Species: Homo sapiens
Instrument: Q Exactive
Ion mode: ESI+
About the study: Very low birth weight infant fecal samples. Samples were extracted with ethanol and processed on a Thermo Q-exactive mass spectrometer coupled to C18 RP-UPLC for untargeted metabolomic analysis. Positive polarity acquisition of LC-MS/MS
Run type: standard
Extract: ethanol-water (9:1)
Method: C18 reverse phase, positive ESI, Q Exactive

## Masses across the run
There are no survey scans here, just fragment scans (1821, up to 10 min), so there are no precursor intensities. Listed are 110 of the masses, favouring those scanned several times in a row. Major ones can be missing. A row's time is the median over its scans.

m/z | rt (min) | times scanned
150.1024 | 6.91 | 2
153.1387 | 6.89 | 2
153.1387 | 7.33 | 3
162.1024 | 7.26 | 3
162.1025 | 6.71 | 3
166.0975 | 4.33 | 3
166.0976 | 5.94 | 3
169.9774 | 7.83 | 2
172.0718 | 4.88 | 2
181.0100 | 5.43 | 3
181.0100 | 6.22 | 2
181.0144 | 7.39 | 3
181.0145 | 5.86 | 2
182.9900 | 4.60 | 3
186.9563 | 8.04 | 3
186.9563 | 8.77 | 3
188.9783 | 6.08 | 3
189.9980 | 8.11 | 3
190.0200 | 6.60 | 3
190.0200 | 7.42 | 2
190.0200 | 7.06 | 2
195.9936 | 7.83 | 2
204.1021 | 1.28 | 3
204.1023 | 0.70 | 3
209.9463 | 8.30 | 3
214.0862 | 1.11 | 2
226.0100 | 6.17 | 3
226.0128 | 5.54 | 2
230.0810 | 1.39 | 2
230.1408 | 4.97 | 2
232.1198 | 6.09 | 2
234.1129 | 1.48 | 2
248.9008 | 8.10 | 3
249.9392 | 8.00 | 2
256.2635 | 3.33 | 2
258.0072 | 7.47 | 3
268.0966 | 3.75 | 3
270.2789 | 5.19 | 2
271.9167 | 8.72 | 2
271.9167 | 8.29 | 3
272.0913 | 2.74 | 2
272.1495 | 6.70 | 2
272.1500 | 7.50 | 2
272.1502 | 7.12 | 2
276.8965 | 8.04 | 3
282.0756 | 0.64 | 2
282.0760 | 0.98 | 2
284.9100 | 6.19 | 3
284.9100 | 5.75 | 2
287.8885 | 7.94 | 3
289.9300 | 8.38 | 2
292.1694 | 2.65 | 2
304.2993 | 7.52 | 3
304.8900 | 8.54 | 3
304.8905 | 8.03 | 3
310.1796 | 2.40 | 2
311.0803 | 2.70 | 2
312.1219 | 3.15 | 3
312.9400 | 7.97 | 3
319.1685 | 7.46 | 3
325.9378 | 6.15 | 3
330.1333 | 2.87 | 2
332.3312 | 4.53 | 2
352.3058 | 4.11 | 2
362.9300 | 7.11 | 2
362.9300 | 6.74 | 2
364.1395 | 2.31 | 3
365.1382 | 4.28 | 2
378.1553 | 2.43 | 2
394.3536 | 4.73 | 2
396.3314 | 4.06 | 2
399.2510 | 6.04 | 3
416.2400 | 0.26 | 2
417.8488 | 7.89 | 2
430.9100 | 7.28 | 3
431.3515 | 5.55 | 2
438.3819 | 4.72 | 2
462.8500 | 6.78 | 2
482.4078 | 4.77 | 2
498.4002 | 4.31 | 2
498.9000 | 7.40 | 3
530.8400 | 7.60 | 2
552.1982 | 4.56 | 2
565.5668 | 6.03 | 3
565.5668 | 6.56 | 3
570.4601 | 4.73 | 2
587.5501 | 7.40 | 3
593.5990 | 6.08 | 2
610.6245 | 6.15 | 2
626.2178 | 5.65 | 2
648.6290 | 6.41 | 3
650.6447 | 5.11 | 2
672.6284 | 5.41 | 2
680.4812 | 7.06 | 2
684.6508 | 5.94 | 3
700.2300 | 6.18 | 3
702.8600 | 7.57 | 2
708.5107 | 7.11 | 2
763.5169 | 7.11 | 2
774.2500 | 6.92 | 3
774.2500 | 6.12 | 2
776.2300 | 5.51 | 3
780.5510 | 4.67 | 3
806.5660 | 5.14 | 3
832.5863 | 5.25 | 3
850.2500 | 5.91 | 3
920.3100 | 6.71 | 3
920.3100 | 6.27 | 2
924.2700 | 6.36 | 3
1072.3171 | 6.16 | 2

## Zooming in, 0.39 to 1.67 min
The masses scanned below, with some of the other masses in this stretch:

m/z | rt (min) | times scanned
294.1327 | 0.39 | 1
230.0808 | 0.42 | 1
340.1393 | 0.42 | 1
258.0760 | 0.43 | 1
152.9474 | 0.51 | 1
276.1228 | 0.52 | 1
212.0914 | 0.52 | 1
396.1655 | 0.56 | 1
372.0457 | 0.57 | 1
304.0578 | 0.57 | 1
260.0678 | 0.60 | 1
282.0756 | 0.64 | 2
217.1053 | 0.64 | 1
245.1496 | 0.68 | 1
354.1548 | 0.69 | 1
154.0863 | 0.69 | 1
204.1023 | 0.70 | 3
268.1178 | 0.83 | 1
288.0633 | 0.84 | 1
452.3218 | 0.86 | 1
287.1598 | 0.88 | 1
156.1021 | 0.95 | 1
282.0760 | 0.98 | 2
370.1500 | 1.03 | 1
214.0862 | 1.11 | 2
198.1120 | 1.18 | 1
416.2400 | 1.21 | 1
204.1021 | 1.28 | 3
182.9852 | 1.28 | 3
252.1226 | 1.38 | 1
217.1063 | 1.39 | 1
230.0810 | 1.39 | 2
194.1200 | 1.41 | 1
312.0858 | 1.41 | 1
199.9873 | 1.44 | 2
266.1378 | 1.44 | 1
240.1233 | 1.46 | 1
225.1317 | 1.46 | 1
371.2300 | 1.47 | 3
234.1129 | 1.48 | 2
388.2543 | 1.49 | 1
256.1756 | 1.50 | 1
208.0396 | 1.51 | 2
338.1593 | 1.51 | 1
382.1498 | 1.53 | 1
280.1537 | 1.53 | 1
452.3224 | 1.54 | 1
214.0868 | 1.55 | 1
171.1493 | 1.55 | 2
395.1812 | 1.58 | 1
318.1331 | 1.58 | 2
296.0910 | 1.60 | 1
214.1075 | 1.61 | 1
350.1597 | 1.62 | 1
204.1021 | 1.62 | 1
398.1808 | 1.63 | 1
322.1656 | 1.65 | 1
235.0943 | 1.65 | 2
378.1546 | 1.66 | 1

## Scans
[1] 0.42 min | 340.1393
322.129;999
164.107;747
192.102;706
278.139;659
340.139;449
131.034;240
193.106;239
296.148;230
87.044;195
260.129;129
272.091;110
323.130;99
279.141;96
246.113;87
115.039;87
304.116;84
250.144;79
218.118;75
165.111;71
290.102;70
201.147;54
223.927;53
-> Tentative composition C16H22NO7+. Estimated probability 0.65.
Fragment ions: 87.044: C4H7O2+; 115.039: C5H7O3+; 131.034: C5H7O4+; 164.107: C10H14NO+; 192.102: C11H14NO2+; 218.118: C13H16NO2+; 246.113: C14H16NO3+ loss of C2H6O4; 250.144: C14H20NO3+ loss of C2H2O4; 260.129: C15H18NO3+ loss of CH4O4; 272.091: C15H14NO4+; 278.139: C15H20NO4+ loss of CH2O3; 290.102: C15H16NO5+; 296.148: C15H22NO5+ loss of CO2; 322.129: C16H20NO6+ loss of H2O; 340.139: C16H22NO7+ (precursor)

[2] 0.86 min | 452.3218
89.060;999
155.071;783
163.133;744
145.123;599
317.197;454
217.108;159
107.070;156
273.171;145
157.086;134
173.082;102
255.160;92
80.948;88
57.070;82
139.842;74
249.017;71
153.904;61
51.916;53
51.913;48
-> Tentatively Bis[2-(2-butoxyethoxy)ethyl] hexandioate, CCCCOCCOCCOC(=O)CCCCC(=O)OCCOCCOCCCC (C22H42O8, [M+NH4]+). Estimated probability 0.69.
Fragment ions: 57.070: C4H9+; 89.060: C4H9O2+; 107.070: C4H11O3+; 145.123: C8H17O2+; 155.071: C8H11O3+; 157.086: C8H13O3+; 163.133: C8H19O3+; 173.082: C8H13O4+; 217.108: C10H17O5+
Ranked candidates for C22H42O8 [M+NH4]+: Bis[2-(2-butoxyethoxy)ethyl] hexandioate, CCCCOCCOCCOC(=O)CCCCC(=O)OCCOCCOCCCC: 0.69; bis[2-(2-butoxyethoxy)ethyl] 2-propylpropanedioate, CCCCOCCOCCOC(=O)C(CCC)C(=O)OCCOCCOCCCC: 0.03; none of these: 0.28

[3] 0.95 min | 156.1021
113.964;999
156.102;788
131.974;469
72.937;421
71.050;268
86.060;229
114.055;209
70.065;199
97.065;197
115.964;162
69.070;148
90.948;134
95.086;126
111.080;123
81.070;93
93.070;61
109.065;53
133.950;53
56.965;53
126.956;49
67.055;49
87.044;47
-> Ion formula C8H14NO2+; adduct and structure open.

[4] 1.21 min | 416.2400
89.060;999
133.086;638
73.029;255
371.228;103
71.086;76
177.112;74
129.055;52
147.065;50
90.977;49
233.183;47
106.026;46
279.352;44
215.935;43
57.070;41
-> Small ions: 89.060 C4H9O2+, 73.029 C3H5O2+, 71.086 C5H11+. Tentative formulas, best first: C19H34N3O7+, score 0.09. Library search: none.

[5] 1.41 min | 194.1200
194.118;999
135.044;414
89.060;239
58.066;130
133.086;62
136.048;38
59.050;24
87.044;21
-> Likely formula C11H15NO2 ([M+H]+, ion C11H16NO2+). Estimated probability 0.83.
Fragment ions: 58.066: C3H8N+; 59.050: C3H7O+; 87.044: C4H7O2+; 135.044: C8H7O2+ loss of C3H9N; 194.118: C11H16NO2+ (precursor)
Ranked candidates for C11H15NO2 [M+H]+: Butyl 4-aminobenzoate, CCCCOC(=O)c1ccc(N)cc1: 0.20; pentyl pyridine-4-carboxylate, CCCCCOC(=O)c1ccncc1: 0.04; none of these: 0.76

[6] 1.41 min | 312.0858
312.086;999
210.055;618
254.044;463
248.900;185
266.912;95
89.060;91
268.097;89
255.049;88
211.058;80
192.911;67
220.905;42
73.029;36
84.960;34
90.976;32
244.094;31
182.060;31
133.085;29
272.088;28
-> Mass differences fit CO2 to 268.097. Small ions: 89.060 C4H9O2+, 73.029 C3H5O2+. No confident formula. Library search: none.

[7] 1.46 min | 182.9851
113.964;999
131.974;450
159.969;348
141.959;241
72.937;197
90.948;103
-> Reads as inorganic or metal-containing ion. Estimated probability 0.80.

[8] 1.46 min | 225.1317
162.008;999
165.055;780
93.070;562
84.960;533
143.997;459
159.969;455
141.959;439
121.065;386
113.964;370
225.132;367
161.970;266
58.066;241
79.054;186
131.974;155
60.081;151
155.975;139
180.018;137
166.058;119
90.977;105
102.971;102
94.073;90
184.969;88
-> Ion formula C12H18NO3+; adduct and structure open. The selected precursor is its M+1 isotope peak.

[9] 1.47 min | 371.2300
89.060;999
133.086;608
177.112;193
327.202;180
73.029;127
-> Tentatively Octaethylene glycol, OCCOCCOCCOCCOCCOCCOCCOCCO (C16H34O9, [M+H]+). Estimated probability 0.66.
Fragment ions: 73.029: C3H5O2+; 89.060: C4H9O2+; 133.086: C6H13O3+; 177.112: C8H17O4+; 327.202: C14H31O8+ loss of C2H4O
Ranked candidates for C16H34O9 [M+H]+: Octaethylene glycol, OCCOCCOCCOCCOCCOCCOCCOCCO: 0.66; none of these: 0.34

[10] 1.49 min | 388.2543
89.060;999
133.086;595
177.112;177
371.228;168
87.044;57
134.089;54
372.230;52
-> Likely Octaethylene glycol, OCCOCCOCCOCCOCCOCCOCCOCCO (C16H34O9, [M+NH4]+). Estimated probability 0.90.
Fragment ions: 87.044: C4H7O2+; 89.060: C4H9O2+ (piece *CCOCCO); 133.086: C6H13O3+ (piece *CCOCCOCCO); 177.112: C8H17O4+ (piece *CCOCCOCCOCCO); 371.228: C16H35O9+ loss of NH3
Ranked candidates for C16H34O9 [M+NH4]+: Octaethylene glycol, OCCOCCOCCOCCOCCOCCOCCOCCO: 0.90; none of these: 0.10

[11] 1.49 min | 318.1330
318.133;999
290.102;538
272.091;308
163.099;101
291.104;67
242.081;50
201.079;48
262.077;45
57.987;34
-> Likely formula C17H19NO5 ([M+H]+, ion C17H20NO5+). Estimated probability 0.85.
Fragment ions: 242.081: C14H12NO3+ loss of C3H8O2; 272.091: C15H14NO4+ loss of C2H6O; 290.102: C15H16NO5+ loss of C2H4; 318.133: C17H20NO5+ (precursor)

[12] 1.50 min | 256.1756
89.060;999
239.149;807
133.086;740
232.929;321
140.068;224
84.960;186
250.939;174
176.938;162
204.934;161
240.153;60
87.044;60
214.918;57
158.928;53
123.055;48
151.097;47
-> Tentatively pentaethylene glycol, OCCOCCOCCOCCOCCO (C10H22O6, [M+NH4]+). Estimated probability 0.65.
Fragment ions: 87.044: C4H7O2+; 89.060: C4H9O2+; 133.086: C6H13O3+; 151.097: C6H15O4+; 239.149: C10H23O6+ loss of NH3
Ranked candidates for C10H22O6 [M+NH4]+: pentaethylene glycol, OCCOCCOCCOCCOCCO: 0.65; none of these: 0.35

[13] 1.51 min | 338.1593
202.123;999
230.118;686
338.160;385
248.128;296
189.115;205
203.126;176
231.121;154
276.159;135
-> Tentative composition C17H24NO6+. Estimated probability 0.61.
Fragment ions: 202.123: C13H16NO+; 230.118: C14H16NO2+; 248.128: C14H18NO3+ loss of C3H6O3; 276.159: C16H22NO3+ loss of CH2O3; 338.160: C17H24NO6+ (precursor)

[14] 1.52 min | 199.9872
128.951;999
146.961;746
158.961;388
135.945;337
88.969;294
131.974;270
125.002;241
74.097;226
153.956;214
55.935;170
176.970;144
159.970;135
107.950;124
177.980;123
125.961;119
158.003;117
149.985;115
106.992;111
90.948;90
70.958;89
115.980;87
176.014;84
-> Reads as inorganic or metal-containing ion. Estimated probability 0.80.

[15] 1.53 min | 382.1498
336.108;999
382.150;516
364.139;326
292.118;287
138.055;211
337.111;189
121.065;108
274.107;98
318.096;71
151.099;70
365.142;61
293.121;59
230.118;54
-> Likely formula C18H23NO8 ([M+H]+, ion C18H24NO8+). Estimated probability 0.85.
Fragment ions: 121.065: C8H9O+; 138.055: C7H8NO2+; 230.118: C14H16NO2+; 274.107: C15H16NO4+; 292.118: C15H18NO5+ loss of C3H6O3; 318.096: C16H16NO6+; 336.108: C16H18NO7+ loss of C2H6O; 364.139: C18H22NO7+ loss of H2O; 382.150: C18H24NO8+ (precursor)

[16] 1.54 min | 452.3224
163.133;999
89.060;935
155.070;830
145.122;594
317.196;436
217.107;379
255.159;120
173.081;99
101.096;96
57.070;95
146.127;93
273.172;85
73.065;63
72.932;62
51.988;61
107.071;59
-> Tentatively Bis[2-(2-butoxyethoxy)ethyl] hexandioate, CCCCOCCOCCOC(=O)CCCCC(=O)OCCOCCOCCCC (C22H42O8, [M+NH4]+). Estimated probability 0.69.
Fragment ions: 57.070: C4H9+; 73.065: C4H9O+; 89.060: C4H9O2+; 101.096: C6H13O+; 107.071: C4H11O3+; 145.122: C8H17O2+; 155.070: C8H11O3+; 163.133: C8H19O3+; 173.081: C8H13O4+; 217.107: C10H17O5+
Ranked candidates for C22H42O8 [M+NH4]+: Bis[2-(2-butoxyethoxy)ethyl] hexandioate, CCCCOCCOCCOC(=O)CCCCC(=O)OCCOCCOCCCC: 0.69; bis[2-(2-butoxyethoxy)ethyl] 2-propylpropanedioate, CCCCOCCOCCOC(=O)C(CCC)C(=O)OCCOCCOCCCC: 0.03; none of these: 0.28

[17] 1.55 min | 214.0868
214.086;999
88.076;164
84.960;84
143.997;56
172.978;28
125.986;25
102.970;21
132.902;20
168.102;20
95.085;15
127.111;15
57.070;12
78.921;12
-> Tentative composition C13H12NO2+. Another ion of the same compound would help confirm this.

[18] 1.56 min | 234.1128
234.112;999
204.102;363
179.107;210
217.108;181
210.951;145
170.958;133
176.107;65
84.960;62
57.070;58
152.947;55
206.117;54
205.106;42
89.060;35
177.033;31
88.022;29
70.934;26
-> Likely formula C13H15NO3 ([M+H]+, ion C13H16NO3+). Estimated probability 0.72.
Fragment ions: 57.070: C4H9+; 176.107: C11H14NO+ loss of C2H2O2; 179.107: C11H15O2+ loss of C2HNO; 204.102: C12H14NO2+ loss of CH2O; 206.117: C12H16NO2+ loss of CO; 234.112: C13H16NO3+ (precursor)
Ranked candidates for C13H15NO3 [M+H]+: O=CC12CCCC1=CC1=C(C2)C(=NO)CCO1: 0.17; none of these: 0.83

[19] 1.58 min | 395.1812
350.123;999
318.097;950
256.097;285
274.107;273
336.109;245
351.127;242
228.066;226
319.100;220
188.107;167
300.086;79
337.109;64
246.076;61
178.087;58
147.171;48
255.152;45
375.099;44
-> Mass differences fit C2H7N to 350.123, C3H9N to 336.109. No confident formula. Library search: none.

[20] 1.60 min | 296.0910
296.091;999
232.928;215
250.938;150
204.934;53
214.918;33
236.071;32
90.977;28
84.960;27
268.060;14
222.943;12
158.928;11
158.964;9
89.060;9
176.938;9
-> Reads as inorganic or metal-containing ion. Estimated probability 0.80.

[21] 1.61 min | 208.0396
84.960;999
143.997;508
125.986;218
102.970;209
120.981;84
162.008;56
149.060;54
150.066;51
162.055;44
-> Reads as calcium adduct ion (CaC7H10N3O2+). Estimated probability 0.80.

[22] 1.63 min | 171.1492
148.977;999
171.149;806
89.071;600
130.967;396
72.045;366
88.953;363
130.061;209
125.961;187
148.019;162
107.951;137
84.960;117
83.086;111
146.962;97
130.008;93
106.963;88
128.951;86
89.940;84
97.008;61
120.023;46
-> Tentative composition C9H19N2O+. Some main peaks are unassigned, so the spectrum may be mixed.

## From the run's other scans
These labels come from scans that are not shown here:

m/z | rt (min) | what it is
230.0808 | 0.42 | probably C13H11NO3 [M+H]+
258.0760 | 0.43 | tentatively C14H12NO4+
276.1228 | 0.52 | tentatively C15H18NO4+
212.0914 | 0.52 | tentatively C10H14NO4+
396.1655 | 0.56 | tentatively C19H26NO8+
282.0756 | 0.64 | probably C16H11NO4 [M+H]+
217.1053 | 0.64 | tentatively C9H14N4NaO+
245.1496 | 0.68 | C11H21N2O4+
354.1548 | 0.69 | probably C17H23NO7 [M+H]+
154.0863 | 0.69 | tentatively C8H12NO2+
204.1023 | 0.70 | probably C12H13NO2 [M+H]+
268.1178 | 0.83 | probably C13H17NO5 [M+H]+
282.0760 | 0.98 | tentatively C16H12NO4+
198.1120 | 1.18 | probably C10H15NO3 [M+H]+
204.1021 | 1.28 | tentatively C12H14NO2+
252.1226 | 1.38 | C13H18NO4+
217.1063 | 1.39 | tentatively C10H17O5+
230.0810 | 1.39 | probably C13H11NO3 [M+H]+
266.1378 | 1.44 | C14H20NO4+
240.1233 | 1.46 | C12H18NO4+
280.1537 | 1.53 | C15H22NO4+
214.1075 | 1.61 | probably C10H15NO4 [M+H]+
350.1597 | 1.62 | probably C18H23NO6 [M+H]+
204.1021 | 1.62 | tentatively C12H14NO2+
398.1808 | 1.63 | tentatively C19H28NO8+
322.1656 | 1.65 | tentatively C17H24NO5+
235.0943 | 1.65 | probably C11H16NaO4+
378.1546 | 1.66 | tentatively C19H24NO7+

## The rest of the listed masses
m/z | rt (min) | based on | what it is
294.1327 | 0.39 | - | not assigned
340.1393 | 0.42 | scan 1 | tentatively C16H22NO7+
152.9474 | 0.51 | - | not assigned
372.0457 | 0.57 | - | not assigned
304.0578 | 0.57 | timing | probably [M+Na]+ of the molecule that gives 282.0756 (C16H11NO4)
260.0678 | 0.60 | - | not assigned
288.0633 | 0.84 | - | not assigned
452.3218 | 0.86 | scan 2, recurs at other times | tentatively Bis[2-(2-butoxyethoxy)ethyl] hexandioate, C22H42O8 [M+NH4]+, usually a lab contaminant (perhaps background, or a peak's tail)
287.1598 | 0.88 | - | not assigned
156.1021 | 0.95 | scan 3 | probably C8H14NO2+
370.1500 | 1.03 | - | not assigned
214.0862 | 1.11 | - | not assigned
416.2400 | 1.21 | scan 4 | not assigned
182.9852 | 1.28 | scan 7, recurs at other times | probably an inorganic or metal-containing ion (perhaps background, or a peak's tail)
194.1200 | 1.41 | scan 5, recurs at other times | probably C11H15NO2 [M+H]+ (perhaps background, or a peak's tail)
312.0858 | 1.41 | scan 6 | not assigned
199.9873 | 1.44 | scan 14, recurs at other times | probably an inorganic or metal-containing ion (perhaps background, or a peak's tail)
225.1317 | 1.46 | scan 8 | perhaps an isotope peak of C12H18NO3+
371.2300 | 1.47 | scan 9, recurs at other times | tentatively Octaethylene glycol, C16H34O9 [M+H]+, usually a lab contaminant (perhaps background, or a peak's tail)
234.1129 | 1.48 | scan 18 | probably C13H15NO3 [M+H]+
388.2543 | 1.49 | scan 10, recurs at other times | likely Octaethylene glycol, C16H34O9 [M+NH4]+, usually a lab contaminant (perhaps background, or a peak's tail)
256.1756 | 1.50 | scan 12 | tentatively pentaethylene glycol, C10H22O6 [M+NH4]+, usually a lab contaminant
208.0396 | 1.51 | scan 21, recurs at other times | probably a calcium adduct ion (perhaps background, or a peak's tail)
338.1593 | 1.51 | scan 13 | tentatively C17H24NO6+
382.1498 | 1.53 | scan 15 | probably C18H23NO8 [M+H]+
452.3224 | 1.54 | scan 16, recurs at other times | tentatively Bis[2-(2-butoxyethoxy)ethyl] hexandioate, C22H42O8 [M+NH4]+, usually a lab contaminant (perhaps background, or a peak's tail)
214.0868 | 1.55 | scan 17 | tentatively C13H12NO2+
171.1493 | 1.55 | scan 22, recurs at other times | tentatively C9H19N2O+ (the spectrum may be mixed) (perhaps background, or a peak's tail)
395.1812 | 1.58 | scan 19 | not assigned
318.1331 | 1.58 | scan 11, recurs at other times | probably C17H19NO5 [M+H]+ (perhaps background, or a peak's tail)
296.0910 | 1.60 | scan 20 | probably an inorganic or metal-containing ion

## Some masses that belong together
- At 0.64 min, 2 masses probably come from one molecule, C16H11NO4: 282.0756 [M+H]+ and 304.0578 [M+Na]+.